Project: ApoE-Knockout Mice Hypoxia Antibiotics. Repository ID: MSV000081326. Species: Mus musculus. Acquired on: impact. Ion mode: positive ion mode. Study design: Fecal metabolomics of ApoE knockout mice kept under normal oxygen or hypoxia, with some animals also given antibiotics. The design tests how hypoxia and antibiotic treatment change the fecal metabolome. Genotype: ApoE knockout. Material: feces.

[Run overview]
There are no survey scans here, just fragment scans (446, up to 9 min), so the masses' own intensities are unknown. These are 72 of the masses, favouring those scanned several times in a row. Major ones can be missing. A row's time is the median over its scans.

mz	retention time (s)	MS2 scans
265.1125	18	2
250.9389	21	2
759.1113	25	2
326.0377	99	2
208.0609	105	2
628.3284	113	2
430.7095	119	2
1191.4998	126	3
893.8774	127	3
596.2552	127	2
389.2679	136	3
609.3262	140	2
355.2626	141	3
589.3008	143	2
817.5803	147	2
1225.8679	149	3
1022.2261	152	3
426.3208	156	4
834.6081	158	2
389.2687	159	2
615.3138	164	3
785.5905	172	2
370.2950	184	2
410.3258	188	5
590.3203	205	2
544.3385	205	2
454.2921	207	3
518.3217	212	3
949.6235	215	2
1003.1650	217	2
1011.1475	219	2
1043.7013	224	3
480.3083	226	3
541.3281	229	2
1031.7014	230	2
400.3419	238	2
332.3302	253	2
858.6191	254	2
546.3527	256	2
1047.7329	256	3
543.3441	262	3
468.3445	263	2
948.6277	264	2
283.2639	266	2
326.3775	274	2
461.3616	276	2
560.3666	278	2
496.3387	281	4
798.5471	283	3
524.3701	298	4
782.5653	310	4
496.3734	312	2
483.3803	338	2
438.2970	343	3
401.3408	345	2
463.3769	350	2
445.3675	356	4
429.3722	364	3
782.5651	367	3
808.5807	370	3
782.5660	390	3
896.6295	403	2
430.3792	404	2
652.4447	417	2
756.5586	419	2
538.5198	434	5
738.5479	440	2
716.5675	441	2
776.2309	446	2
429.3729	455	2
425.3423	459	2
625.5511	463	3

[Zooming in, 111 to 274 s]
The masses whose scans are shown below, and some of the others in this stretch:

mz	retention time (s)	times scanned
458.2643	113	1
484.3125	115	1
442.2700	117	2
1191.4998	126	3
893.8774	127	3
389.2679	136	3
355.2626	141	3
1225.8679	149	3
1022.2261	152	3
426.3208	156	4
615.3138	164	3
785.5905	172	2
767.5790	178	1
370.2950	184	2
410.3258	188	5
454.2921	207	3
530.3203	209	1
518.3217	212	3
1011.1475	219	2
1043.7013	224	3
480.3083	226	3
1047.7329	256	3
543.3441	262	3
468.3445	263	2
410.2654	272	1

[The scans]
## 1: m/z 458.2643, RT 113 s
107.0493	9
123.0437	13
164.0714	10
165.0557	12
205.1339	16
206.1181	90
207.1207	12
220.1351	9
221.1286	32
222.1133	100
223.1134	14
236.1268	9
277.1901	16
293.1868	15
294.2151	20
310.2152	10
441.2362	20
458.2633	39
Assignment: Likely formula C25H35N3O5 ([M+H]+, ion C25H36N3O5+). Confidence 0.94.
Peaks:
107.0493 C7H7O+
123.0437 C7H7O2+
164.0714 C9H10NO2+
205.1339 C12H17N2O+
206.1181 C12H16NO2+
221.1286 C12H17N2O2+
222.1133 C12H16NO3+
236.1268 C13H18NO3+
277.1901 C16H25N2O2+ (C9H11NO3 lost)
293.1868 C16H25N2O3+ (C9H11NO2 lost)
310.2152 C21H28NO+ (C4H8N2O4 lost)
441.2362 C25H33N2O5+ (NH3 lost)
458.2633 C25H36N3O5+ precursor

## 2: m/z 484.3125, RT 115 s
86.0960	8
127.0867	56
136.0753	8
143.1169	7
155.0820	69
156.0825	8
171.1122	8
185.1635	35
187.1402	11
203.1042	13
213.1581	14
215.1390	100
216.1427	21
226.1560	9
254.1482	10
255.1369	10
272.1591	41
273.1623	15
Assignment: Likely formula C23H41N5O6 ([M+H]+, ion C23H42N5O6+). Confidence 0.95.
Peaks:
86.0960 C5H12N+
127.0867 C6H11N2O+
136.0753 C8H10NO+
143.1169 C7H15N2O+
155.0820 C7H11N2O2+
171.1122 C8H15N2O2+
203.1042 C11H13N3O+•
215.1390 C10H19N2O3+
255.1369 C17H19O2+
272.1591 C12H22N3O4+
Ranked candidates for C23H41N5O6 [M+H]+:
CC(C)CC(NC(=O)C(N)C(C)C)C(=O)NCC(=O)N1CCCC1C(=O)NC(C(=O)O)C(C)C: 0.19
CCC(C)C(NC(=O)C(N)C(C)C)C(=O)NCC(=O)N1CCCC1C(=O)NC(C(=O)O)C(C)C (in silico): 0.04
CCC(C)C(N)C(=O)NC(C(=O)NCC(=O)N1CCCC1C(=O)NC(C(=O)O)C(C)C)C(C)C (in silico): 0.03
other: 0.74

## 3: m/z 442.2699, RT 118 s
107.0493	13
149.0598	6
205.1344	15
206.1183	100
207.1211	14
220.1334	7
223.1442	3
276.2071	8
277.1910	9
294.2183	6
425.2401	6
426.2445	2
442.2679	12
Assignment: Likely formula C25H35N3O4 ([M+H]+, ion C25H36N3O4+). Confidence 0.87.
Peaks:
107.0493 C7H7O+
149.0598 C9H9O2+
205.1344 C12H17N2O+
206.1183 C12H16NO2+
220.1334 C13H18NO2+
276.2071 C16H26N3O+ (C9H10O3 lost)
277.1910 C16H25N2O2+ (C9H11NO2 lost)
294.2183 C16H28N3O2+ (C9H8O2 lost)
442.2679 C25H36N3O4+ precursor
Ranked candidates for C25H35N3O4 [M+H]+:
NCCCCN(CCCNC(=O)CCc1ccc(O)cc1)C(=O)CCc1ccc(O)cc1 (in silico): 0.11
O=C(CCc1ccc(O)cc1)NCCCCNCCCNC(=O)CCc1ccc(O)cc1 (in silico): 0.05
other: 0.84

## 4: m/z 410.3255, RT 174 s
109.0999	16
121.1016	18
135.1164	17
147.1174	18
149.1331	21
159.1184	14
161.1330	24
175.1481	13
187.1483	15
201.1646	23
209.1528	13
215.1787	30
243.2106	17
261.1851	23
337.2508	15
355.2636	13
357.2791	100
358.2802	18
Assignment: The ion is C24H44NO4+. Confidence 0.99. Class: Steroids and steroid derivatives.
Peaks:
121.1016 C9H13+
135.1164 C10H15+
147.1174 C11H15+
149.1331 C11H17+
161.1330 C12H17+
175.1481 C13H19+
187.1483 C14H19+
201.1646 C15H21+
209.1528 C13H21O2+
215.1787 C16H23+
357.2791 C24H37O2+ (2 H2O + NH3 lost)
Ranked candidates for C24H40O4 [M+NH4]+:
Hyodeoxycholic acid, CC(CCC(=O)O)C1CCC2C3CC(O)C4CC(O)CCC4(C)C3CCC12C: 0.22
3beta,4beta-Dihydroxy-5beta-cholan-24-oic acid, CC(CCC(=O)O)C1CCC2C3CCC4C(O)C(O)CCC4(C)C3CCC12C: 0.07
Deoxycholic acid, CC(CCC(=O)O)C1CCC2C3CCC4CC(O)CCC4(C)C3CC(O)C12C: 0.03
other: 0.68

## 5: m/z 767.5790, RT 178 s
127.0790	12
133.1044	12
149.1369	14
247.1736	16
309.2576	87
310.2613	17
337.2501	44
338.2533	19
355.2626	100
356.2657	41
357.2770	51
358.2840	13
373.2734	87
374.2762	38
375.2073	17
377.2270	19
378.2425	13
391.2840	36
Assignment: The ion is C48H79O7+. Another ion of the same compound would help confirm this. Confidence 0.93.
Peaks:
309.2576 C23H33+
355.2626 C24H35O2+
357.2770 C24H37O2+
373.2734 C24H37O3+
377.2270 C29H29+
391.2840 C24H39O4+

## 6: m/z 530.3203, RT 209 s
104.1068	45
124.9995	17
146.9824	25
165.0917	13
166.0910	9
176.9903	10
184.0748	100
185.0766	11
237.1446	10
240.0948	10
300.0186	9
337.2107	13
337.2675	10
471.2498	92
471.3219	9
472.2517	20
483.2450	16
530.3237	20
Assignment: The ion is C25H50NNaO7P+. Confidence 0.97. Class: Glycerophospholipids.
Peaks:
104.1068 C5H14NO+
146.9824 C2H5NaO4P+
165.0917 C10H13O2+
184.0748 C12H10NO+
237.1446 C12H22NaO3+
471.2498 C22H41NaO7P+ (C3H9N lost)
471.3219 C24H49NaO5P+ (CHNO2 lost)
530.3237 C25H50NNaO7P+ precursor

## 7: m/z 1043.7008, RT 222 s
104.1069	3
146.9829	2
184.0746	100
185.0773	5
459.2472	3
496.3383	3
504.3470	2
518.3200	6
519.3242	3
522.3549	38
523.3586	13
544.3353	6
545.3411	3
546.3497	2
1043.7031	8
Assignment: The ion is C52H105N2O14P2+. Confidence 0.90. Class: Glycerophospholipids.

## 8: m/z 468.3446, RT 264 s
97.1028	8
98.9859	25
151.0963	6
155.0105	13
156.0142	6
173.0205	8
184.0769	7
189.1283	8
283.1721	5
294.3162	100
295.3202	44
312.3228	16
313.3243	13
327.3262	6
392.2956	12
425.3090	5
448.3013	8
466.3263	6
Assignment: The ion is C23H51NO6P+. Confidence 0.95.
Peaks:
155.0105 C3H8O5P+
173.0205 C3H10O6P+
189.1283 C13H17O+
294.3162 C20H40N+
327.3262 C21H43O2+ (C2H8NO4P lost)

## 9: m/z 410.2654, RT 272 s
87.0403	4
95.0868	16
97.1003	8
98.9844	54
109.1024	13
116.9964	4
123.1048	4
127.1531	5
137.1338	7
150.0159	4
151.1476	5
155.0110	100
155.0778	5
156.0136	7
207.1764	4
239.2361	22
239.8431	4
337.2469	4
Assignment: The ion is C19H41NO6P+. Confidence 0.98.
Peaks:
97.1003 C7H13+
98.9844 H4O4P+
151.1476 C11H19+
155.0110 C3H8O5P+
239.2361 C16H31O+ (C3H10NO5P lost)

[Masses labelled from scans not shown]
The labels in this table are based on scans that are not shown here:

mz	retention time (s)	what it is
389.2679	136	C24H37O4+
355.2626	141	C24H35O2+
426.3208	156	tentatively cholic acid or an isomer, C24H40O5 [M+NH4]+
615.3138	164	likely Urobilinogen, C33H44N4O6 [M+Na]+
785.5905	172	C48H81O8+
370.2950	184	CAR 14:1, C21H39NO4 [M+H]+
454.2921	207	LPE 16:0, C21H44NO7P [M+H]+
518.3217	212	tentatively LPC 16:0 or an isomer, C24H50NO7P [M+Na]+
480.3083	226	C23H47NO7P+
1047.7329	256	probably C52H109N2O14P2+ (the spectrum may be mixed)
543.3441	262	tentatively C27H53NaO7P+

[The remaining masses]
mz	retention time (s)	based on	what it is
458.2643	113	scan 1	probably C25H35N3O5 [M+H]+
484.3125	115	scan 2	probably C23H41N5O6 [M+H]+
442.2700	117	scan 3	probably C25H35N3O4 [M+H]+
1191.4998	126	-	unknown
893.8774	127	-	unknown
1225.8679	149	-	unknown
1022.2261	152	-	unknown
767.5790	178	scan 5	probably C48H79O7+
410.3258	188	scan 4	C24H44NO4+
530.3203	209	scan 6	C25H50NNaO7P+
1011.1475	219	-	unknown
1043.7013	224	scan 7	C52H105N2O14P2+
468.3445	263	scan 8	C23H51NO6P+
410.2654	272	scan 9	C19H41NO6P+